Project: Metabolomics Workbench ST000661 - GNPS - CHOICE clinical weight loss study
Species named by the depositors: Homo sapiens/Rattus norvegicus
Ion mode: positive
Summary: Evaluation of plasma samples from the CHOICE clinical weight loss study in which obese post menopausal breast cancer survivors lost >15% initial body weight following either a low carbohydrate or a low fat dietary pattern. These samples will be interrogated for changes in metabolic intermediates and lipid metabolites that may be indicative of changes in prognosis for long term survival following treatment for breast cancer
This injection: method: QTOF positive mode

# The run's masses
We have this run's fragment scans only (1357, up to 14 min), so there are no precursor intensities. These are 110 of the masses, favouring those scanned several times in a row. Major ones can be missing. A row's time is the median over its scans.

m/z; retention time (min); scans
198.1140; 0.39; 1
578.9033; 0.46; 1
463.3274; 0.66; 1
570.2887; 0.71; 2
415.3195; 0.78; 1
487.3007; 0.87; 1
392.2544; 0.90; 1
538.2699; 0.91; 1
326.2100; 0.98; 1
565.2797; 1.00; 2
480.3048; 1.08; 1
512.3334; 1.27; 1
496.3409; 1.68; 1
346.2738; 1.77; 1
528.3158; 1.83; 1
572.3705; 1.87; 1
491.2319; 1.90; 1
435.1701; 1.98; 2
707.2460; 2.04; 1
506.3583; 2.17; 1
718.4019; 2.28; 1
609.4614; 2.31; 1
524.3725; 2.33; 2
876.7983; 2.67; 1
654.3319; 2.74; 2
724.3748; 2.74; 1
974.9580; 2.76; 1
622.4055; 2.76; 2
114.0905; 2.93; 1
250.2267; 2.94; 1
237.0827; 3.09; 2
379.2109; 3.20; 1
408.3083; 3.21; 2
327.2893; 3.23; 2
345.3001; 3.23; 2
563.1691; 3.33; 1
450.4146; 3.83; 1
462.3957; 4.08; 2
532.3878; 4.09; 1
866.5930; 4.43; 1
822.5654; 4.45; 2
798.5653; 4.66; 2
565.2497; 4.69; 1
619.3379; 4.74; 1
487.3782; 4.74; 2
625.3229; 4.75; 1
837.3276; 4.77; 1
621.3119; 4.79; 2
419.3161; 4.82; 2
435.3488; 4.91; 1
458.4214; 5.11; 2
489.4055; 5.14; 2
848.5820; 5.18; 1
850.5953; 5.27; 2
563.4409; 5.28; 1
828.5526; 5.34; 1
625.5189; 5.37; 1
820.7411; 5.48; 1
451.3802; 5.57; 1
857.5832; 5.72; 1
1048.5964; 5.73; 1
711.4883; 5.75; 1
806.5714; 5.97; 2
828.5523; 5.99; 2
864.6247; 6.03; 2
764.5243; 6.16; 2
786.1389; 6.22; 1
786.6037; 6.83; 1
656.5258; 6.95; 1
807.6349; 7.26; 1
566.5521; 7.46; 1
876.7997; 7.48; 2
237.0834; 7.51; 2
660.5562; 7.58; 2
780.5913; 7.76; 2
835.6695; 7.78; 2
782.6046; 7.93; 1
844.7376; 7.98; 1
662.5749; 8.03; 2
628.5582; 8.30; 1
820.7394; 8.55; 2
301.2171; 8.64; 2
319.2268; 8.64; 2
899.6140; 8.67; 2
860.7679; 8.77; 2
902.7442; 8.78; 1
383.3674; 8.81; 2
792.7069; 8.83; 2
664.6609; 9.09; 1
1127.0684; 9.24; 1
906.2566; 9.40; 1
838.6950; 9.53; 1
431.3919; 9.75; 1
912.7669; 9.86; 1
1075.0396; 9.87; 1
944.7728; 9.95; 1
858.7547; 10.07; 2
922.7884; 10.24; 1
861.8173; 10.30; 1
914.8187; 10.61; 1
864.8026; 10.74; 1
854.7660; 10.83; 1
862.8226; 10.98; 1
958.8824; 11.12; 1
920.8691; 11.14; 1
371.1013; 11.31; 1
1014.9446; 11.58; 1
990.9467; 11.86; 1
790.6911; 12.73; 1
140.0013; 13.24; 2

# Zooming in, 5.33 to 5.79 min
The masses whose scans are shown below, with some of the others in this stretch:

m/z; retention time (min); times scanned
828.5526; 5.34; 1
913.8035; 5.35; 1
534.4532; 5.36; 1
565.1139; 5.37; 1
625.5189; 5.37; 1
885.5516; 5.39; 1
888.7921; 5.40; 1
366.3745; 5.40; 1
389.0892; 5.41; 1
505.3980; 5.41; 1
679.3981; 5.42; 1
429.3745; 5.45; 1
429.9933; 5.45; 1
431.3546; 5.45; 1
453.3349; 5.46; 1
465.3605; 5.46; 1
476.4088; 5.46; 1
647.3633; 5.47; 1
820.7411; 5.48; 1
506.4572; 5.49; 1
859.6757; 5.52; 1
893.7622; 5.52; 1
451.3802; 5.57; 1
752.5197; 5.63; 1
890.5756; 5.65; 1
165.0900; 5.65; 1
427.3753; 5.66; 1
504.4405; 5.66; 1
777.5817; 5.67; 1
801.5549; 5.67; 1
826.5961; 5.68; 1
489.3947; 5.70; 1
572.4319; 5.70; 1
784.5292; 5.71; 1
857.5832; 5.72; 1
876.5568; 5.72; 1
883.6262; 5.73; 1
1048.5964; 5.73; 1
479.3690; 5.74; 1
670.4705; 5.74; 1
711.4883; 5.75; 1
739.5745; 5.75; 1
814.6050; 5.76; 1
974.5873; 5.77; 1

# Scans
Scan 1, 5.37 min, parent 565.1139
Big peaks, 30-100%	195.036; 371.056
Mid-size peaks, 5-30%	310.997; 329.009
Candidate ion formulas, none certain: C24H25N2O12S+ 0.17.

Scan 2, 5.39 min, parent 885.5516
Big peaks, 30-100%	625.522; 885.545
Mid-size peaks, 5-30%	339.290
Likely formula C47H81O13P ([M+H]+, ion C47H82O13P+). Estimated probability 0.96. Likely class: Glycerophospholipids.
Fragment ions:
339.290 C21H39O3+
885.545 C47H82O13P+ precursor

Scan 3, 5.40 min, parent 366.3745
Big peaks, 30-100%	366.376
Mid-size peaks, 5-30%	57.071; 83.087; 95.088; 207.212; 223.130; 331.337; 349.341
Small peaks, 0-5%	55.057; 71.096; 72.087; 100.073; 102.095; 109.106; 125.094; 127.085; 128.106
Best ion formula, uncertain: C24H48NO+. A better scan would help confirm this.

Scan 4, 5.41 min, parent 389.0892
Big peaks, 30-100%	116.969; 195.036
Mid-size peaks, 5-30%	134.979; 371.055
Tentatively CCOc1ccc2nc(NC(=O)c3ccc4nc(C(F)F)[nH]c4c3)sc2c1 (C18H14F2N4O2S, [M+H]+). A better scan would help confirm this. Estimated probability 0.68.
Fragment ions:
116.969 C3FNOS+•
371.055 C18H11F2N3O2S+•
Chance of each structure for C18H14F2N4O2S [M+H]+:
68% CCOc1ccc2nc(NC(=O)c3ccc4nc(C(F)F)[nH]c4c3)sc2c1
32% something else

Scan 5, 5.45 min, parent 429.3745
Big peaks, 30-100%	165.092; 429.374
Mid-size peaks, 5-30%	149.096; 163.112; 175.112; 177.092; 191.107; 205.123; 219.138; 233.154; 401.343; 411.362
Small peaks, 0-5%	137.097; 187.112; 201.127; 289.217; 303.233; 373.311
Composition C29H49O2+; not identified further. Estimated probability 0.99. Likely class: Prenol lipids.
Fragment ions:
137.097 C9H13O+
149.096 C10H13O+
163.112 C11H15O+
165.092 C10H13O2+
175.112 C12H15O+
177.092 C11H13O2+
187.112 C13H15O+
191.107 C12H15O2+
201.127 C14H17O+
205.123 C13H17O2+
219.138 C14H19O2+
233.154 C15H21O2+
289.217 C19H29O2+
303.233 C20H31O2+
373.311 C25H41O2+ loss of C4H8
401.343 C27H45O2+ loss of C2H4
411.362 C29H47O+ loss of H2O
429.374 C29H49O2+ precursor

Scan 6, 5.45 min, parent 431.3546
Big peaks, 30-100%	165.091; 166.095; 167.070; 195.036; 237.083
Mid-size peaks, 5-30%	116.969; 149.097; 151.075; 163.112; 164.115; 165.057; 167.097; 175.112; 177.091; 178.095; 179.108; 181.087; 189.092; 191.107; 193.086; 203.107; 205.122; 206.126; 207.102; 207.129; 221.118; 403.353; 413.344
Best ion formula, uncertain: C28H47O3+. A better scan would help confirm this. Estimated probability 0.63.
Fragment ions:
149.097 C10H13O+
151.075 C9H11O2+
163.112 C11H15O+
165.091 C10H13O2+
167.070 C9H11O3+
175.112 C12H15O+
177.091 C11H13O2+
179.108 C11H15O2+
181.087 C10H13O3+
189.092 C12H13O2+
191.107 C12H15O2+
193.086 C11H13O3+
203.107 C13H15O2+
205.122 C13H17O2+
207.102 C12H15O3+
221.118 C13H17O3+
413.344 C28H45O2+ loss of H2O
Chance of each structure for C28H46O3 [M+H]+:
14% CC(=CCC1=C(O)C(C)=C(C)C(=O)C1=O)CCCC(C)CCCC(C)CCCC(C)C
10% CC1=C(C)C2=C(CCC(C)(CCCC(C)CCCC(C)CCCC(C)C)O2)C(=O)C1=O
76% something else

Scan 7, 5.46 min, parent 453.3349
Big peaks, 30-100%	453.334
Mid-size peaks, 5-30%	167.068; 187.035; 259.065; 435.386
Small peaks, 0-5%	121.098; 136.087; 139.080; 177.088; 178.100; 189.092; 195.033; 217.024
Best ion formula, uncertain: C28H46NaO3+. This ion alone may not settle the call.

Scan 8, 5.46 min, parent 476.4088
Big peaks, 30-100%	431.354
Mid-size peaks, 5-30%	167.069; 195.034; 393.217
Neutral losses: C2H7N to 431.354. Candidate ion formulas, none certain: C30H54NO3+ 0.25.

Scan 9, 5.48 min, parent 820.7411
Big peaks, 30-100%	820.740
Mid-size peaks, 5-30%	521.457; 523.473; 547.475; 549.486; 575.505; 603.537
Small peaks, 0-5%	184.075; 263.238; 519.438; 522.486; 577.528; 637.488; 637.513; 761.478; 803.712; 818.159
Level 3: TG 48:2 | C51H94O6 | [M+NH4]+. Only the total of carbons and double bonds is known.
Fragment ions:
263.238 C18H31O+
521.457 C33H61O4+
522.486 C33H64NO3+
523.473 C33H63O4+
547.475 C35H63O4+
549.486 C35H65O4+
575.505 C37H67O4+
603.537 C39H71O4+
803.712 C51H95O6+ loss of NH3
820.740 C51H98NO6+ precursor

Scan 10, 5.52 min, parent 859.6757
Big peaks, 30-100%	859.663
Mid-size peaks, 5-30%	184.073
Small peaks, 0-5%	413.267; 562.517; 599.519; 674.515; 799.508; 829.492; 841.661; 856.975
Best ion formula, uncertain: C51H92N2O6P+. A better scan would help confirm this.

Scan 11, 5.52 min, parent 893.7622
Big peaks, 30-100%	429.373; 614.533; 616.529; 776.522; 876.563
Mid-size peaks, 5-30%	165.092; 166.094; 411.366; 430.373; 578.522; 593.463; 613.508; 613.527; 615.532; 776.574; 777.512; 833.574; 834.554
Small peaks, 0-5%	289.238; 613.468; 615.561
Best ion formula, uncertain: C58H101O6+. A better scan would help confirm this.

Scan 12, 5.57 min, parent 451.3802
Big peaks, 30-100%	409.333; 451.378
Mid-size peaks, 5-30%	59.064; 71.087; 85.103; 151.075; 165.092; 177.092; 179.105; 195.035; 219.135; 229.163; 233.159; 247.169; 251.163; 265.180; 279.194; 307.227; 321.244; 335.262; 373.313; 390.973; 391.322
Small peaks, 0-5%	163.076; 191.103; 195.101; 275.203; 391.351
Neutral losses: C3H6 to 409.333. Candidate ion formulas, none certain: C28H51O4+ 0.66. If right, neutral C28H50O4, [M+H]+. Under C28H51O4+: fragments: 409.333 C25H45O4+, 391.322 C25H43O3+, 373.313 C25H41O2+, 321.244 C20H33O3+, 307.227 C19H31O3+, 265.180 C16H25O3+, 251.163 C15H23O3+, 247.169 C16H23O2+, 195.101 C11H15O3+, 177.092 C11H13O2+, 165.092 C10H13O2+, 163.076 C10H11O2+, 151.075 C9H11O2+, 71.087 C5H11+.

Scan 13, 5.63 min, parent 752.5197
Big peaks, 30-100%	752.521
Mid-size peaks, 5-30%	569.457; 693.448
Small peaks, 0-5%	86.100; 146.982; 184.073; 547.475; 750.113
Likely formula C40H76NO8P ([M+Na]+, ion C40H76NNaO8P+). Estimated probability 0.98. Likely class: Glycerophospholipids.
Fragment ions:
146.982 C2H5NaO4P+
693.448 C37H67NaO8P+ loss of C3H9N
752.521 C40H76NNaO8P+ precursor

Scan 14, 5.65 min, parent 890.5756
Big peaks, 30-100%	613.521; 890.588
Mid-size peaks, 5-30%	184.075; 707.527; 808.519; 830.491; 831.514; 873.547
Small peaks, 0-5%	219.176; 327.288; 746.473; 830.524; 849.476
Fragments are those of a phosphatidylinositol. Mass fits PI 37:4, C46H81O13P, as [M+NH4]+. Only the total of carbons and double bonds is known.
Fragment ions:
219.176 C15H23O+
613.521 C40H69O4+
830.524 C43H77NO12P+ loss of C3H8O
873.547 C46H82O13P+ loss of NH3
890.588 C46H85NO13P+ precursor

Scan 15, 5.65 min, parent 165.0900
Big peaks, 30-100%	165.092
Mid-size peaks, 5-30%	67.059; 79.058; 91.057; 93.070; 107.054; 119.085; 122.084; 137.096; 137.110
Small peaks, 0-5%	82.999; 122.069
Neutral losses: CO to 137.096, HNCO to 122.084, CH2O2 to 119.085. Fragments with one fitting formula: 93.070 C7H9+.

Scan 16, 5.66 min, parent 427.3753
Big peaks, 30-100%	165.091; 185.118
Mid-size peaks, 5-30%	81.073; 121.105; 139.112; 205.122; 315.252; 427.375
Likely formula C26H50O4 ([M+H]+, ion C26H51O4+). Estimated probability 0.85. Likely class: Fatty Acyls. A better scan would help confirm this.
Fragment ions:
139.112 C9H15O+
165.091 C10H13O2+
185.118 C10H17O3+
315.252 C18H35O4+
427.375 C26H51O4+ precursor
Chance of each structure for C26H50O4 [M+H]+:
6% bis (2ethylhexyl) sebacate, CCCCC(CC)COC(=O)CCCCCCCCC(=O)OCC(CC)CCCC
5% Dioctyl sebacate, CCCCCCCCOC(=O)CCCCCCCCC(=O)OCCCCCCCC
89% something else

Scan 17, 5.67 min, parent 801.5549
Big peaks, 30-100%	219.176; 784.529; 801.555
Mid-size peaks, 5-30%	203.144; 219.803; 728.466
Tentatively Irganox 3114, CC(C)(C)c1cc(Cn2c(=O)n(Cc3cc(C(C)(C)C)c(O)c(C(C)(C)C)c3)c(=O)n(Cc3cc(C(C)(C)C)c(O)c(C(C)(C)C)c3)c2=O)cc(C(C)(C)C)c1O (C48H69N3O6, [M+NH4]+). Estimated probability 0.65. Likely class: Benzene and substituted derivatives.
Fragment ions:
203.144 C14H19O+
219.176 C15H23O+
728.466 C44H62N3O6+ loss of C4H11N
784.529 C48H70N3O6+ loss of NH3
801.555 C48H73N4O6+ precursor
Chance of each structure for C48H69N3O6 [M+NH4]+:
65% Irganox 3114, CC(C)(C)c1cc(Cn2c(=O)n(Cc3cc(C(C)(C)C)c(O)c(C(C)(C)C)c3)c(=O)n(Cc3cc(C(C)(C)C)c(O)c(C(C)(C)C)c3)c2=O)cc(C(C)(C)C)c1O
35% something else

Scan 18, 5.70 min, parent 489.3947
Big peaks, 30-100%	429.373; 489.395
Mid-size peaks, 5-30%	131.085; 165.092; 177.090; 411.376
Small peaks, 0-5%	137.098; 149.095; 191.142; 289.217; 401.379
Composition C31H53O4+; not identified further. Estimated probability 0.98.
Fragment ions:
165.092 C10H13O2+
289.217 C19H29O2+
401.379 C28H49O+ loss of C3H4O3
429.373 C29H49O2+ loss of C2H4O2
489.395 C31H53O4+ precursor

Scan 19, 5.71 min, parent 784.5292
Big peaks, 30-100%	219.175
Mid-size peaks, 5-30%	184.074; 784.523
Appears at about the same time as scan 17, and together they fit one molecule, C48H69N3O6, as [M+NH4]+ there and [M+H]+ here. Tentatively Irganox 3114, CC(C)(C)c1cc(Cn2c(=O)n(Cc3cc(C(C)(C)C)c(O)c(C(C)(C)C)c3)c(=O)n(Cc3cc(C(C)(C)C)c(O)c(C(C)(C)C)c3)c2=O)cc(C(C)(C)C)c1O (C48H69N3O6, [M+H]+). Estimated probability 0.60. Likely class: Benzene and substituted derivatives.
Fragment ions:
219.175 C15H23O+
784.523 C48H70N3O6+ precursor
Chance of each structure for C48H69N3O6 [M+H]+:
60% Irganox 3114, CC(C)(C)c1cc(Cn2c(=O)n(Cc3cc(C(C)(C)C)c(O)c(C(C)(C)C)c3)c(=O)n(Cc3cc(C(C)(C)C)c(O)c(C(C)(C)C)c3)c2=O)cc(C(C)(C)C)c1O
3% CC(C)(C)c1cc(Cn2c(=O)n(Cc3cc(C(C)(C)C)c(O)c(C(C)(C)C)c3)c(=O)n(Cc3ccc(C(C)(C)C)c(O)c3C(C)(C)C)c2=O)cc(C(C)(C)C)c1O
37% something else

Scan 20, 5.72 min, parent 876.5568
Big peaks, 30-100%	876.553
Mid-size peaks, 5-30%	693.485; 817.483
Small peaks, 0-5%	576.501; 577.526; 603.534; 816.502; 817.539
Likely formula C50H80NO8P ([M+Na]+, ion C50H80NNaO8P+). Estimated probability 0.89. Likely class: Glycerophospholipids.
Fragment ions:
577.526 C40H67NO+•
816.502 C47H72NNaO7P+ loss of C3H8O
817.483 C47H71NaO8P+ loss of C3H9N
876.553 C50H80NNaO8P+ precursor

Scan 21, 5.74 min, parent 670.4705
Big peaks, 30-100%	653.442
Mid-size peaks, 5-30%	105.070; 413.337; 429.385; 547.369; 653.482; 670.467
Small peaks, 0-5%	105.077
Best ion formula, uncertain: C40H64NO7+. Estimated probability 0.71.
Fragment ions:
105.070 C8H9+
653.442 C40H61O7+ loss of NH3
670.467 C40H64NO7+ precursor

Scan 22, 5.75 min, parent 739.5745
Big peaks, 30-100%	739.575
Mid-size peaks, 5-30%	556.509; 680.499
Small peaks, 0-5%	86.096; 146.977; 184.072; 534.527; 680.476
Probably SM 35:1;O2, C40H81N2O6P, as [M+Na]+. Estimated probability 0.86.
Fragment ions:
86.096 C5H12N+
680.499 C37H72NNaO6P+ loss of C3H9N
739.575 C40H81N2NaO6P+ precursor

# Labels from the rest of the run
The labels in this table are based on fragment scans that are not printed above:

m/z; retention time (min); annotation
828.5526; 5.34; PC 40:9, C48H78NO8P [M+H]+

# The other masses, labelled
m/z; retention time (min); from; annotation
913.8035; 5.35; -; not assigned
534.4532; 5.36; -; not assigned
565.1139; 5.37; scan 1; not assigned
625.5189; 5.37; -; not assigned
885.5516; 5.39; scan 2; probably C47H81O13P [M+H]+
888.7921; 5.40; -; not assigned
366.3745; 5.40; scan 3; tentatively C24H48NO+
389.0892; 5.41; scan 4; tentatively CCOc1ccc2nc(NC(=O)c3ccc4nc(C(F)F)[nH]c4c3)sc2c1, C18H14F2N4O2S [M+H]+
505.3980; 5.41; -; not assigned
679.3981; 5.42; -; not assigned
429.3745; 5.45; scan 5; C29H49O2+
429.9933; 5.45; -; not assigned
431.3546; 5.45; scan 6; tentatively C28H47O3+
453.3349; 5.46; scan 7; tentatively C28H46NaO3+
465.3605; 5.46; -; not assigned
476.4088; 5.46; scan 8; not assigned
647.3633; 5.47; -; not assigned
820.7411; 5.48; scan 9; TG 48:2, C51H94O6 [M+NH4]+
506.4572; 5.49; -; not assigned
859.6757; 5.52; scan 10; tentatively C51H92N2O6P+
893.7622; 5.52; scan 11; tentatively C58H101O6+
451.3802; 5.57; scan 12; not assigned
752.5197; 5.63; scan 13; probably C40H76NO8P [M+Na]+
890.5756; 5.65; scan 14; PI 37:4, C46H81O13P [M+NH4]+
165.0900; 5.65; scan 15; not assigned
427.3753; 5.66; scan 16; probably C26H50O4 [M+H]+
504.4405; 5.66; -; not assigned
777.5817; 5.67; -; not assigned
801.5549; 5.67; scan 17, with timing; probably [M+NH4]+ of the molecule that gives 784.5292 (tentatively Irganox 3114), usually a lab contaminant
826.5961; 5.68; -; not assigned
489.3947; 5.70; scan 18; C31H53O4+
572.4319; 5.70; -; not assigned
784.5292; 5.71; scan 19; tentatively Irganox 3114, C48H69N3O6 [M+H]+, usually a lab contaminant
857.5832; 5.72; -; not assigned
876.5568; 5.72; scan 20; probably C50H80NO8P [M+Na]+
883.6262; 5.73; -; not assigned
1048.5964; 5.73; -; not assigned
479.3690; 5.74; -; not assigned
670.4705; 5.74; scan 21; tentatively C40H64NO7+
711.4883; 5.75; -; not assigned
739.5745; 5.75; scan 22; likely SM 35:1;O2, C40H81N2O6P [M+Na]+
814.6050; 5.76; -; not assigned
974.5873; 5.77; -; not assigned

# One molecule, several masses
- At 5.71 min, 2 masses probably come from one molecule, tentatively Irganox 3114 (C48H69N3O6), usually a lab contaminant: 784.5292 [M+H]+ and 801.5549 [M+NH4]+.